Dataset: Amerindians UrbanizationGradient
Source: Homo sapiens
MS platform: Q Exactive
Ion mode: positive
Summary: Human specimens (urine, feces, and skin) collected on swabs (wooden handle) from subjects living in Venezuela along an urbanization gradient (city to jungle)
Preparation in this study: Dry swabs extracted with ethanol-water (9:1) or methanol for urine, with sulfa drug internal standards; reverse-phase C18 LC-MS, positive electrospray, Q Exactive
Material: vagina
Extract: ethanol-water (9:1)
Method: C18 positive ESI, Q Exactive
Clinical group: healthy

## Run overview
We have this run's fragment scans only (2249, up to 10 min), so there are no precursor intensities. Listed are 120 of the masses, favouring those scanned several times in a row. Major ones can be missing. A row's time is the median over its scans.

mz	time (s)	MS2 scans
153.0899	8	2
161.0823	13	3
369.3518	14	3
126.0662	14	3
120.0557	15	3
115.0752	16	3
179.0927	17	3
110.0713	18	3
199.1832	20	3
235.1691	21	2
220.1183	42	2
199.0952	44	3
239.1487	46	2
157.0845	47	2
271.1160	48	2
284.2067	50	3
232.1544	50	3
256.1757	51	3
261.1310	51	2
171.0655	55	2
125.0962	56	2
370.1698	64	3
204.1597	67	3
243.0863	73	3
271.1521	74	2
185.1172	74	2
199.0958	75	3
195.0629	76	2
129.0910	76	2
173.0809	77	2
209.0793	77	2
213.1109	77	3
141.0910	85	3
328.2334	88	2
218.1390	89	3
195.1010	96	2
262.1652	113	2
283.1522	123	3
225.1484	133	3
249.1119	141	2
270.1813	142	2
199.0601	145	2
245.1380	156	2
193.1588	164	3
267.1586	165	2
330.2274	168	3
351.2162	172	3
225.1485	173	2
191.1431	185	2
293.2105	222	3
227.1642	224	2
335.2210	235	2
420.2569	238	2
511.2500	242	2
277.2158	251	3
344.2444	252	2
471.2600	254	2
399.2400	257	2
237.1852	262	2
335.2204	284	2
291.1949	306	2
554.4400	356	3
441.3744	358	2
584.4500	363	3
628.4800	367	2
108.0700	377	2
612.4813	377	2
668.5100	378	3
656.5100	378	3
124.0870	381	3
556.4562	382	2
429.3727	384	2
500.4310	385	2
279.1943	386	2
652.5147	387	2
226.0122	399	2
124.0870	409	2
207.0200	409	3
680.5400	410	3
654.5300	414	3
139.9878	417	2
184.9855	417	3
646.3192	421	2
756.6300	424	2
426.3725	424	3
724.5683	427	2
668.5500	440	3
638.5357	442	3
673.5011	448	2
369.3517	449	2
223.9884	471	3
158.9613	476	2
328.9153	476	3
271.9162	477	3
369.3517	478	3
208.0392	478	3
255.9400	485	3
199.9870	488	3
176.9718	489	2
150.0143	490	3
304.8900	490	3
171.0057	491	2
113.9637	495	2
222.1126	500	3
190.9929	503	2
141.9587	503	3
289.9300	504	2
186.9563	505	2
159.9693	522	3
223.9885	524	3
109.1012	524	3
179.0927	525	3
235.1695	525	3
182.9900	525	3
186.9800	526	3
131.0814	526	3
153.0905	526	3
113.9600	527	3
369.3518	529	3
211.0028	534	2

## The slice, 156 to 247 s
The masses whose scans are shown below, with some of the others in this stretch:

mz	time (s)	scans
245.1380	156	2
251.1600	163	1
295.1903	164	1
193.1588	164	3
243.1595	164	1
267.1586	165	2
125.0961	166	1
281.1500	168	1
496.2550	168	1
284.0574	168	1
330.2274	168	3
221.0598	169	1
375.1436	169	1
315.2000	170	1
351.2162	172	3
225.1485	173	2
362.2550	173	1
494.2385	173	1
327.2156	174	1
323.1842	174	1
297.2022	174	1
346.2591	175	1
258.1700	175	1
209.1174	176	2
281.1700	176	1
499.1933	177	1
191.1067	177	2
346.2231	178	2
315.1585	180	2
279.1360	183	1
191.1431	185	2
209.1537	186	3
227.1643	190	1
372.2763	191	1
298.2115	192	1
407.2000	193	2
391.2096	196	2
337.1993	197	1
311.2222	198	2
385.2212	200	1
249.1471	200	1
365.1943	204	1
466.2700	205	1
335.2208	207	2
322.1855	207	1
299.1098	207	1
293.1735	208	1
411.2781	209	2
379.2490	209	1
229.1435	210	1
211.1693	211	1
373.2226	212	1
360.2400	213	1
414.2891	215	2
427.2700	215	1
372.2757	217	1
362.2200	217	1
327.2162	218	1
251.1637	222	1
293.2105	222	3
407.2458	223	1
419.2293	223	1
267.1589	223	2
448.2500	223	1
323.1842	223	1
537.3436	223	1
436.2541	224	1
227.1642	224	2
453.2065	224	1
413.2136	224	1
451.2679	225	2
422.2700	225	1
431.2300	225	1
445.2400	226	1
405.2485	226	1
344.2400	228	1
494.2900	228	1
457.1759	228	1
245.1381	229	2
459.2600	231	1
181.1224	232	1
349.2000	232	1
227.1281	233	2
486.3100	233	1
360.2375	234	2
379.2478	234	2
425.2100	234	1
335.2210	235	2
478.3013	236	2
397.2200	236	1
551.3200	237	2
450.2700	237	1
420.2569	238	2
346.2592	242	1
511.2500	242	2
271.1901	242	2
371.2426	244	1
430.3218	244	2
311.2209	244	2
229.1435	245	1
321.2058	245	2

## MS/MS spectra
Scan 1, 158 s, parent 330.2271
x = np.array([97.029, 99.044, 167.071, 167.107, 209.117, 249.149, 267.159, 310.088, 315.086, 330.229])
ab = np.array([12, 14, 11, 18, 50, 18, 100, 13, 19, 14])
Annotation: Likely formula C17H28O5 ([M+NH4]+, ion C17H32NO5+). Confidence 0.83.
Fragment ions: 97.029 C5H5O2+ | 99.044 C5H7O2+ | 167.071 C9H11O3+ | 167.107 C10H15O2+ (C7H17NO3 lost) | 249.149 C15H21O3+ | 267.159 C15H23O4+ | 330.229 precursor
Chance of each structure for C17H28O5 [M+NH4]+: 0.22 Arteether, CCOC1OC2OC3(C)CCC4C(C)CCC(C1C)C24OO3 | 0.78 other

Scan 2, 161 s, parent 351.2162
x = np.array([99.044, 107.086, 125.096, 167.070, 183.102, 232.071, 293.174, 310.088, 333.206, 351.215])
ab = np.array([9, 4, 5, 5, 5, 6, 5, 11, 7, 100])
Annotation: Ion formula C20H31O5+; adduct and structure open. This scan alone may not settle the call. Confidence 0.97.
Fragment ions: 99.044 C5H7O2+ | 107.086 C8H11+ | 167.070 C9H11O3+ (C11H20O2 lost) | 183.102 C10H15O3+ (C10H16O2 lost) | 293.174 C17H25O4+ (C3H6O lost) | 333.206 C20H29O4+ (H2O lost) | 351.215 precursor

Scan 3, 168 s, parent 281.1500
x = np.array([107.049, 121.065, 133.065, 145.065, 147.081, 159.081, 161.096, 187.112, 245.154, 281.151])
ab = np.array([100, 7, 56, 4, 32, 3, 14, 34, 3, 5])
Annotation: By mass alone: 121.065 C8H9O+, 107.049 C7H7O+.

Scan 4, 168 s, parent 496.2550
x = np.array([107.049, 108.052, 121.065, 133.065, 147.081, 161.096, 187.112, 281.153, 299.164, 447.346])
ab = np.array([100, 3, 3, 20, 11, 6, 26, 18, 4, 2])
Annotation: Tentatively OCC1OC(OC(CCc2ccc(O)cc2)CC(O)CCc2ccc(O)cc2)C(O)C(O)C1O or a related isomer (C25H34O9, [M+NH4]+). Confidence 0.52.
Fragment ions: 107.049 C7H7O+ | 133.065 C9H9O+ | 147.081 C10H11O+ | 161.096 C11H13O+ | 187.112 C13H15O+

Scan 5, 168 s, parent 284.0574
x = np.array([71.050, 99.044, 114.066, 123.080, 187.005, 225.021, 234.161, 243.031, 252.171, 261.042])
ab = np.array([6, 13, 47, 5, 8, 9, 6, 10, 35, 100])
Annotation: By mass alone: 99.044 C5H7O2+, 71.050 C4H7O+.

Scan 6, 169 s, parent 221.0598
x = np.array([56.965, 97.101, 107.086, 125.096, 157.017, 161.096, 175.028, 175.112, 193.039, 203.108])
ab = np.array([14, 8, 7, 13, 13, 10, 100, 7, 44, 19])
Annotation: Not annotated.

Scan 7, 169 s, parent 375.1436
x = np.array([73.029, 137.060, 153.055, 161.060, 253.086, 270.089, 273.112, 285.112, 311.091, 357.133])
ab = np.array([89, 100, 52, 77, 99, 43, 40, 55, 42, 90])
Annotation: Ion formula C20H23O7+; adduct and structure open. This scan alone may not settle the call. Confidence 0.96.
Fragment ions: 73.029 C3H5O2+ | 137.060 C8H9O2+ | 153.055 C8H9O3+ | 161.060 C10H9O2+ | 253.086 C16H13O3+ (C4H10O4 lost) | 270.089 C16H14O4+• | 273.112 C16H17O4+ (C4H6O3 lost) | 285.112 C17H17O4+ (C3H6O3 lost) | 311.091 C18H15O5+ | 357.133 C20H21O6+ (H2O lost)

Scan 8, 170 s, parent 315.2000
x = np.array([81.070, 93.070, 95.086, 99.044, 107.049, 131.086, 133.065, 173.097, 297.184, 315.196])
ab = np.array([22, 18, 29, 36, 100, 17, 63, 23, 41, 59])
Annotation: By mass alone: 107.049 C7H7O+, 99.044 C5H7O2+, 95.086 C7H11+, 93.070 C7H9+, 81.070 C6H9+.

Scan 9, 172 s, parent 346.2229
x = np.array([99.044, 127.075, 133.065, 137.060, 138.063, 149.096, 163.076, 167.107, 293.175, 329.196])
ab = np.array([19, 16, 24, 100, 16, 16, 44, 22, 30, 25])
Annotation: Likely formula C17H28O6 ([M+NH4]+, ion C17H32NO6+). Confidence 0.87.
Fragment ions: 99.044 C5H7O2+ | 127.075 C7H11O2+ | 133.065 C9H9O+ | 137.060 C8H9O2+ | 163.076 C10H11O2+ | 167.107 C10H15O2+ (C7H17NO4 lost) | 293.175 C17H25O4+ (2 H2O + NH3 lost) | 329.196 C17H29O6+ (NH3 lost)

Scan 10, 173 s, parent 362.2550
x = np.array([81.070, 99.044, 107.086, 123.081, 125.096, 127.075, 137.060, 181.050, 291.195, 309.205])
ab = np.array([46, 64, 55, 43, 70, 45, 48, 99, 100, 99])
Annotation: Tentatively delta14-9-PhytoF, CCC(O)C=CC(O)C1CC(O)C(CCCCCCCC(=O)O)O1 or a related isomer (C18H32O6, [M+NH4]+). Confidence 0.55.
Fragment ions: 81.070 C6H9+ | 99.044 C5H7O2+ | 107.086 C8H11+ | 127.075 C7H11O2+ | 137.060 C8H9O2+ | 181.050 C9H9O4+ | 291.195 C18H27O3+
Chance of each structure for C18H32O6 [M+NH4]+: 0.07 delta14-9-PhytoF, CCC(O)C=CC(O)C1CC(O)C(CCCCCCCC(=O)O)O1 | 0.04 FA 18:2+4O, CCC(O)C1CC(O)C(C=CC(O)CCCCCCCC(=O)O)O1 | 0.03 delta10-13-PhytoF, CCC1OC(C(O)C=CC(O)CCCCCCCC(=O)O)CC1O | 0.86 other

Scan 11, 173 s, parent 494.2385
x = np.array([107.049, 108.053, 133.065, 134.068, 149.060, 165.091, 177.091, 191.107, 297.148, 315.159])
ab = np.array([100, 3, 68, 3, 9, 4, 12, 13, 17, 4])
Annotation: Neutral formula C25H32O9 ([M+NH4]+); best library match 1,7-bis(4-hydroxyphenyl)-5-[(2R,3R,4S,5S,6R)-3,4,5-trihydroxy-6-(hydroxymethyl)oxan-2-yl]oxyheptan-3-one, SMILES O=C(CCc1ccc(O)cc1)CC(CCc1ccc(O)cc1)OC1OC(CO)C(O)C(O)C1O. No standard was run, so an isomer is possible. (Phenylpropanoids and polyketides / Diarylheptanoids).
Fragment ions: 107.049 C7H7O+ | 133.065 C9H9O+ | 149.060 C9H9O2+ | 165.091 C10H13O2+ | 177.091 C11H13O2+ | 191.107 C12H15O2+ | 297.148 C19H21O3+ (C6H15NO6 lost) | 315.159 C19H23O4+ (C6H13NO5 lost)

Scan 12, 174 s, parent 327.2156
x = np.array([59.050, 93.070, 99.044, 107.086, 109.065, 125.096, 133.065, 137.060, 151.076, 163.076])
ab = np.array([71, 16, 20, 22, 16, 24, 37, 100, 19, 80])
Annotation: Likely formula C18H30O5 ([M+H]+, ion C18H31O5+). Confidence 0.81.
Fragment ions: 59.050 C3H7O+ | 93.070 C7H9+ | 99.044 C5H7O2+ | 107.086 C8H11+ | 109.065 C7H9O+ | 133.065 C9H9O+ | 137.060 C8H9O2+ (C10H22O3 lost) | 151.076 C9H11O2+ (C9H20O3 lost) | 163.076 C10H11O2+

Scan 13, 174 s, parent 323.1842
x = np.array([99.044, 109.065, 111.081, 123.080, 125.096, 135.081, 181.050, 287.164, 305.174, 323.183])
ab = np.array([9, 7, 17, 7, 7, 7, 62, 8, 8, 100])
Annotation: Losses from the precursor: H2O to 305.174, 2 H2O to 287.164. Tentative formulas, best first: C18H27O5+ 0.78. If C18H27O5+: fragments: 305.174 C18H25O4+, 287.164 C18H23O3+, 181.050 C9H9O4+, 111.081 C7H11O+, 109.065 C7H9O+, 99.044 C5H7O2+.

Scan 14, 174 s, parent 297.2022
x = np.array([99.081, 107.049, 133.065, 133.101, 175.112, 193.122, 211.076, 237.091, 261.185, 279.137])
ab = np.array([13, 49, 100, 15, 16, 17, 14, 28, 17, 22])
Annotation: By mass alone: 99.081 C6H11O+.

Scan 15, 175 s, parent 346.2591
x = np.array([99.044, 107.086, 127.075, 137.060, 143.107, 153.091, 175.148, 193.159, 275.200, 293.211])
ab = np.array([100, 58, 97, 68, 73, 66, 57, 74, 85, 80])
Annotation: Likely formula C18H32O5 ([M+NH4]+, ion C18H36NO5+). Confidence 0.88.
Fragment ions: 99.044 C5H7O2+ | 107.086 C8H11+ | 127.075 C7H11O2+ | 137.060 C8H9O2+ | 143.107 C8H15O2+ | 153.091 C9H13O2+ | 175.148 C13H19+ | 275.200 C18H27O2+ | 293.211 C18H29O3+ (2 H2O + NH3 lost)

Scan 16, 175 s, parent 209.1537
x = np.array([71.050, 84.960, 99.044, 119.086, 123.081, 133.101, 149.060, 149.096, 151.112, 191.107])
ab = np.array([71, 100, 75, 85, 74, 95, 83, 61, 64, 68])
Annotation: Likely formula C13H20O2 ([M+H]+, ion C13H21O2+). Confidence 1.00.
Fragment ions: 71.050 C4H7O+ (C9H14O lost) | 99.044 C5H7O2+ (C8H14 lost) | 119.086 C9H11+ (C4H10O2 lost) | 151.112 C10H15O+ (C3H6O lost)
Chance of each structure for C13H20O2 [M+H]+: 0.19 CC(=O)C=CC12OC1(C)CCCC2(C)C | 0.11 CC(=O)C=CC1C(C)=CC(O)CC1(C)C | 0.08 CC(=O)C=CC1C(C)=CCC(O)C1(C)C | 0.62 other

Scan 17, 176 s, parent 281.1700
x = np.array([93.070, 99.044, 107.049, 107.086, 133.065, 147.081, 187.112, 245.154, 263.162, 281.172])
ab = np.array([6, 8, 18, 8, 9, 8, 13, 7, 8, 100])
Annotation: By mass alone: 107.086 C8H11+, 107.049 C7H7O+, 93.070 C7H9+.

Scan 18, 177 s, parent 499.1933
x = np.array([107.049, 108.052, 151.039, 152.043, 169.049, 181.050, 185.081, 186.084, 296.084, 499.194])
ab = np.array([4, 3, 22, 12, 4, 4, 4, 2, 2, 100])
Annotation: Appears at about the same time as scan 11, and the two masses fit one molecule, C25H32O9, as [M+NH4]+ there and [M+Na]+ here. So this ion is probably C25H32NaO9+.
Fragment ions: 107.049 C7H7O+ | 151.039 C8H7O3+ | 169.049 C8H9O4+ | 181.050 C9H9O4+ | 185.081 C9H13O4+ | 499.194 precursor

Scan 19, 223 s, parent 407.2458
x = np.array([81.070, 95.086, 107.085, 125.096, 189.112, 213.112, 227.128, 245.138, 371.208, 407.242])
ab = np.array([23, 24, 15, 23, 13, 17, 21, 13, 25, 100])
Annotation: By mass alone: 107.085 C8H11+, 95.086 C7H11+, 81.070 C6H9+.

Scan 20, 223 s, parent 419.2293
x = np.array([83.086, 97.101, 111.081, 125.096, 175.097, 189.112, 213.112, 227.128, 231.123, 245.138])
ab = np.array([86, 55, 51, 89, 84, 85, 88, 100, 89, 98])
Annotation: Tentative composition C20H35O9+.
Fragment ions: 83.086 C6H11+ | 97.101 C7H13+ | 111.081 C7H11O+ | 175.097 C8H15O4+ | 189.112 C9H17O4+ | 213.112 C11H17O4+ | 227.128 C12H19O4+ (C8H16O5 lost) | 231.123 C11H19O5+ (C9H16O4 lost) | 245.138 C12H21O5+ (C8H14O4 lost)

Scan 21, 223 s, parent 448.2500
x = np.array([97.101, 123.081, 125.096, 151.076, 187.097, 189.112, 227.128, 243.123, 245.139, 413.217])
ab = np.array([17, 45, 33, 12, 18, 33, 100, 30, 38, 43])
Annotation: By mass alone: 97.101 C7H13+.

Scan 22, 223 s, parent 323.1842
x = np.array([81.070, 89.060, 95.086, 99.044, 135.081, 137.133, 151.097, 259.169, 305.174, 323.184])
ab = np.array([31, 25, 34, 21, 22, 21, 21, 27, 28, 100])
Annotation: Ion formula C18H27O5+; adduct and structure open. This scan alone may not settle the call. Confidence 0.94.
Fragment ions: 81.070 C6H9+ | 95.086 C7H11+ | 99.044 C5H7O2+ | 137.133 C10H17+ (C8H10O5 lost) | 151.097 C6H15O4+ (C12H12O lost) | 259.169 C17H23O2+ (CH2O2 + H2O lost) | 305.174 C18H25O4+ (H2O lost) | 323.184 precursor

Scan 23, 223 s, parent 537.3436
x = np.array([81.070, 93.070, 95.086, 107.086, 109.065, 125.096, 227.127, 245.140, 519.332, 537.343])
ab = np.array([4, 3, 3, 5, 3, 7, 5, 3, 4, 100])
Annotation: Tentative composition C30H49O8+. This scan alone may not settle the call. Confidence 0.67.
Fragment ions: 81.070 C6H9+ | 93.070 C7H9+ | 95.086 C7H11+ | 107.086 C8H11+ | 109.065 C7H9O+ | 227.127 C12H19O4+ | 519.332 C30H47O7+ (H2O lost) | 537.343 precursor

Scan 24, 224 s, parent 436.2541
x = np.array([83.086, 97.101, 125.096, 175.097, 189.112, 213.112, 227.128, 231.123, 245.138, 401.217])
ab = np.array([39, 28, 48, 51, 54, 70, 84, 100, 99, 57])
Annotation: Tentative composition C20H38NO9+.
Fragment ions: 83.086 C6H11+ | 97.101 C7H13+ | 175.097 C8H15O4+ | 189.112 C9H17O4+ | 213.112 C11H17O4+ | 227.128 C12H19O4+ | 231.123 C11H19O5+ | 245.138 C12H21O5+ (C8H17NO4 lost) | 401.217 C20H33O8+ (H2O + NH3 lost)

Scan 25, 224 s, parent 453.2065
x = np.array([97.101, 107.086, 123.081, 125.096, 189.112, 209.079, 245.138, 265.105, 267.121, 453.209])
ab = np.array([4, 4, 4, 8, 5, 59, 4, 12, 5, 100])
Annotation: By mass alone: 107.086 C8H11+, 97.101 C7H13+.

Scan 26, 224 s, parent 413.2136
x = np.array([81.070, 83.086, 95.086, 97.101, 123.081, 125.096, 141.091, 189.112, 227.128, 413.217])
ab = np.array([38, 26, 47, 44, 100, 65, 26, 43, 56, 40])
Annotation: Tentative composition C19H34NaO8+. This ion alone may not settle the call. Confidence 0.66.
Fragment ions: 81.070 C6H9+ | 83.086 C6H11+ | 95.086 C7H11+ | 97.101 C7H13+ | 141.091 C8H13O2+ | 189.112 C9H17O4+ | 227.128 C12H19O4+ (C7H15NaO4 lost) | 413.217 precursor

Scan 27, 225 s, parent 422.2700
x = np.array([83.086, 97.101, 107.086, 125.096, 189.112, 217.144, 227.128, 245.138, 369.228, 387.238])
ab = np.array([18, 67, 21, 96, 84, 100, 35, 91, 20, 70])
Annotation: By mass alone: 107.086 C8H11+, 97.101 C7H13+, 83.086 C6H11+.

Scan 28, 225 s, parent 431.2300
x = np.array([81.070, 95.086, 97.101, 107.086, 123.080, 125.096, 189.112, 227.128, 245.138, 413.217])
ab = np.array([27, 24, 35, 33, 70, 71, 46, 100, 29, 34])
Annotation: Tentative composition C21H35O9+.
Fragment ions: 81.070 C6H9+ | 95.086 C7H11+ | 97.101 C7H13+ | 107.086 C8H11+ | 189.112 C9H17O4+ | 227.128 C12H19O4+ | 245.138 C12H21O5+ (C9H14O4 lost) | 413.217 C21H33O8+ (H2O lost)

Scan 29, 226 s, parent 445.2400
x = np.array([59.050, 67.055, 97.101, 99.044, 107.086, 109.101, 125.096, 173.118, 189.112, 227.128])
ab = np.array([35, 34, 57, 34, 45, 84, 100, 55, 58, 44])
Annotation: Tentative composition C20H38NaO9+. This ion alone may not settle the call. Confidence 0.68.
Fragment ions: 59.050 C3H7O+ | 67.055 C5H7+ | 97.101 C7H13+ | 99.044 C5H7O2+ | 107.086 C8H11+ | 109.101 C8H13+ | 173.118 C9H17O3+ | 189.112 C9H17O4+ | 227.128 C12H19O4+

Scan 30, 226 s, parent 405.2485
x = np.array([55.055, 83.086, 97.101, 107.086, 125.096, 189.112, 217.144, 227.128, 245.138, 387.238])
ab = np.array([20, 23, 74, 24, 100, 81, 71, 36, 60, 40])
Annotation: Tentative composition C20H37O8+.
Fragment ions: 55.055 C4H7+ | 83.086 C6H11+ | 97.101 C7H13+ | 107.086 C8H11+ | 189.112 C9H17O4+ | 217.144 C11H21O4+ (C9H16O4 lost) | 227.128 C12H19O4+ (C8H18O4 lost) | 245.138 C12H21O5+ (C8H16O3 lost) | 387.238 C20H35O7+ (H2O lost)

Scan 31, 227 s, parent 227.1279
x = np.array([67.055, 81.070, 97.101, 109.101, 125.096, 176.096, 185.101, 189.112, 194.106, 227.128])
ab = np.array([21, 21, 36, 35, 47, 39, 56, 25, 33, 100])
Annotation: Likely formula C12H18O4 ([M+H]+, ion C12H19O4+). Confidence 0.73.
Fragment ions: 67.055 C5H7+ (C7H12O4 lost) | 81.070 C6H9+ (C6H10O4 lost) | 97.101 C7H13+ (C5H6O4 lost) | 109.101 C8H13+ (C4H6O4 lost) | 189.112 C9H17O4+ (C3H2 lost) | 227.128 precursor

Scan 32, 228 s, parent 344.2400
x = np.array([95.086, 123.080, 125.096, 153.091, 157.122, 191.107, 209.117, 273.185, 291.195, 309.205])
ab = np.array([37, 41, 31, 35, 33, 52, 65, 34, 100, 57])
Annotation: Tentative composition C16H35NNaO5+. This ion alone may not settle the call. Confidence 0.79.
Fragment ions: 95.086 C7H11+ | 153.091 C9H13O2+ | 157.122 C9H17O2+

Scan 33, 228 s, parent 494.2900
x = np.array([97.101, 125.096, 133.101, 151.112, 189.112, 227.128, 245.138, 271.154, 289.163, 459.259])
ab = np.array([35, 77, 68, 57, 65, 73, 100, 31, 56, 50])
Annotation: Tentative formulas, best first: C30H40NO5+ 0.65. If C30H40NO5+: assigned product ions: 271.154 C14H23O5+, 245.138 C12H21O5+, 227.128 C12H19O4+, 189.112 C9H17O4+, 151.112 C10H15O+, 97.101 C7H13+.

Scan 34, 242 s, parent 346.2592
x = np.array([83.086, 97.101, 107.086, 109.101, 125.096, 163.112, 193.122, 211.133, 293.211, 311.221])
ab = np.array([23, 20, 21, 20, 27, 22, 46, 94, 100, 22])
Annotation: Likely formula C18H32O5 ([M+NH4]+, ion C18H36NO5+). Confidence 0.99.
Fragment ions: 83.086 C6H11+ | 97.101 C7H13+ | 107.086 C8H11+ | 109.101 C8H13+ | 163.112 C11H15O+ | 293.211 C18H29O3+ (2 H2O + NH3 lost) | 311.221 C18H31O4+ (H2O + NH3 lost)

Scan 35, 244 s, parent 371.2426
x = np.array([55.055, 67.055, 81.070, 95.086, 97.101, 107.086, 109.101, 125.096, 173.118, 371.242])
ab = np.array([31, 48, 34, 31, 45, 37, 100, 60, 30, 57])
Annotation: Ion formula C20H35O6+; adduct and structure open. Confidence 0.98.
Fragment ions: 55.055 C4H7+ | 67.055 C5H7+ | 81.070 C6H9+ | 95.086 C7H11+ | 97.101 C7H13+ | 107.086 C8H11+ | 109.101 C8H13+ | 173.118 C9H17O3+ (C11H18O3 lost) | 371.242 precursor

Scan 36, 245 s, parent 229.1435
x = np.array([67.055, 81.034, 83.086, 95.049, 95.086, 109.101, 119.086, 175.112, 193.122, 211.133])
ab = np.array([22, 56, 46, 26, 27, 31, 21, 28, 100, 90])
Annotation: Ion formula C12H21O4+; adduct and structure open. Confidence 1.00.
Fragment ions: 67.055 C5H7+ (C7H14O4 lost) | 81.034 C5H5O+ (C7H16O3 lost) | 83.086 C6H11+ (C6H10O4 lost) | 95.049 C6H7O+ (C6H14O3 lost) | 95.086 C7H11+ (C5H10O4 lost) | 109.101 C8H13+ (C4H8O4 lost) | 119.086 C9H11+ | 175.112 C12H15O+ (3 H2O lost) | 193.122 C12H17O2+ (2 H2O lost) | 211.133 C12H19O3+ (H2O lost)

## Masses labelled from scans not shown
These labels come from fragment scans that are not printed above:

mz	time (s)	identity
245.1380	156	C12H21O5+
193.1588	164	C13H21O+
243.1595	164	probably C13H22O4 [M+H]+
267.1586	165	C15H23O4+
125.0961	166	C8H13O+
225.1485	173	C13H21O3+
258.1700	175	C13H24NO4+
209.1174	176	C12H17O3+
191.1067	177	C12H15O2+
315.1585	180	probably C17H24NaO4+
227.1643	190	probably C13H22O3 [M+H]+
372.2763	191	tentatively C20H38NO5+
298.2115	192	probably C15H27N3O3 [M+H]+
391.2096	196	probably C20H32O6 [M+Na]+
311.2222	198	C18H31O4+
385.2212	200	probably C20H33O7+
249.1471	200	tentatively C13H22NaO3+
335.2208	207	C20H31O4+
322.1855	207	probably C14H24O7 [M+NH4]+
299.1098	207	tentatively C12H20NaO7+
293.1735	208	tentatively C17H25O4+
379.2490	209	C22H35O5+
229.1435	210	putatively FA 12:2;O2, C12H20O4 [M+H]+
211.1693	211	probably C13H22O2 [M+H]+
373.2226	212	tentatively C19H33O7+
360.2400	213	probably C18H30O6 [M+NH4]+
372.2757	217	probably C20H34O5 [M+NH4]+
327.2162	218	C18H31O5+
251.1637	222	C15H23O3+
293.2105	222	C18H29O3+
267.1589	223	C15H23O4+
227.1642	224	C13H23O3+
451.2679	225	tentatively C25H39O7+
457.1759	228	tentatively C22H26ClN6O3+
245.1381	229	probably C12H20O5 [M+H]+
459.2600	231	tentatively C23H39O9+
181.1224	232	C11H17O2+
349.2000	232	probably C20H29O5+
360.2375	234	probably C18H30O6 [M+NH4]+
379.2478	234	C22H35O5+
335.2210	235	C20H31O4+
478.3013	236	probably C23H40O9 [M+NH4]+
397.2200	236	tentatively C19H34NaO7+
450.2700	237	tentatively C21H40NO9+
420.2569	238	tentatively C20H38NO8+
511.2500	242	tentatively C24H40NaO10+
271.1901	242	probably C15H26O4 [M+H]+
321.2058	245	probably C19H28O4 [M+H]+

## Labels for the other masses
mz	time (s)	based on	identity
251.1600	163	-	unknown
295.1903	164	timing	probably [M+H-H2O]+ of the molecule that gives 330.2274 (C17H28O5)
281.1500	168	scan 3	unknown
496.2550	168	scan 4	tentatively OCC1OC(OC(CCc2ccc(O)cc2)CC(O)CCc2ccc(O)cc2)C(O)C(O)C1O or an isomer, C25H34O9 [M+NH4]+
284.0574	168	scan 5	unknown
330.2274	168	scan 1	probably C17H28O5 [M+NH4]+
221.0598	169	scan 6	unknown
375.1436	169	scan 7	probably C20H23O7+
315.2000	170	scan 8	unknown
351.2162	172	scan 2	probably C20H31O5+
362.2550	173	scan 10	tentatively delta14-9-PhytoF or an isomer, C18H32O6 [M+NH4]+
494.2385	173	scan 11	putatively 1,7-bis(4-hydroxyphenyl)-5-[(2R,3R,4S,5S,6R)-3,4,5-trihydroxy-6-(hydroxymethyl)oxan-2-yl]oxyheptan-3-one or an isomer, C25H32O9 [M+NH4]+
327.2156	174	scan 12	probably C18H30O5 [M+H]+
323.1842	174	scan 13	unknown
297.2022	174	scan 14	unknown
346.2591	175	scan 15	probably C18H32O5 [M+NH4]+
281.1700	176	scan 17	unknown
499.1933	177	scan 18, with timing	probably [M+Na]+ of the molecule that gives 494.2385 (C25H32O9)
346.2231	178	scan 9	probably C17H28O6 [M+NH4]+
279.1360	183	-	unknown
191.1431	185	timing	probably [M+H-2H2O]+ of the molecule that gives 227.1643 (C13H22O3)
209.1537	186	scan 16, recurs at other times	probably C13H20O2 [M+H]+ (perhaps background, or a peak's tail)
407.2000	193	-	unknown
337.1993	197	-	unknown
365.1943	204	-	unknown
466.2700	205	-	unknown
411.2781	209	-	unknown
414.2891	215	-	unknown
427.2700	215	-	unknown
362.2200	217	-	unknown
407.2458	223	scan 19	unknown
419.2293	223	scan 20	tentatively C20H35O9+
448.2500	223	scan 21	unknown
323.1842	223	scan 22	probably C18H27O5+
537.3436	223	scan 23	tentatively C30H49O8+
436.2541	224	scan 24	tentatively C20H38NO9+
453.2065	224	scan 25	unknown
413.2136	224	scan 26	tentatively C19H34NaO8+
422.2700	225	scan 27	unknown
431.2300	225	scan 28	tentatively C21H35O9+
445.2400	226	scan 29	tentatively C20H38NaO9+
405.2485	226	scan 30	tentatively C20H37O8+
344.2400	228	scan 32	tentatively C16H35NNaO5+
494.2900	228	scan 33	unknown
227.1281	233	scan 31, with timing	probably [M+H-H2O]+ of the molecule that gives 245.1381 (C12H20O5)
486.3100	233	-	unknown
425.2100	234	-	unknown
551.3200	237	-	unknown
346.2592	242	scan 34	probably C18H32O5 [M+NH4]+
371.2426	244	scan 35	C20H35O6+
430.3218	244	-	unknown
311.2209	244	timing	probably [M+H-H2O]+ of the molecule that gives 346.2592 (C18H32O5)
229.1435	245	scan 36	C12H21O4+

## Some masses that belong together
- At 168 s, 2 masses probably come from one molecule, C17H28O5: 330.2274 [M+NH4]+ and 295.1903 [M+H-H2O]+.
- At 173 s, 2 masses probably come from one molecule, putatively 1,7-bis(4-hydroxyphenyl)-5-[(2R,3R,4S,5S,6R)-3,4,5-trihydroxy-6-(hydroxymethyl)oxan-2-yl]oxyheptan-3-one or an isomer (C25H32O9): 494.2385 [M+NH4]+ and 499.1933 [M+Na]+.
- At 190 s, 2 masses probably come from one molecule, C13H22O3: 227.1643 [M+H]+ and 191.1431 [M+H-2H2O]+.
- At 229 s, 2 masses probably come from one molecule, C12H20O5: 245.1381 [M+H]+ and 227.1281 [M+H-H2O]+.
- At 242 s, 2 masses probably come from one molecule, C18H32O5: 346.2592 [M+NH4]+ and 311.2209 [M+H-H2O]+.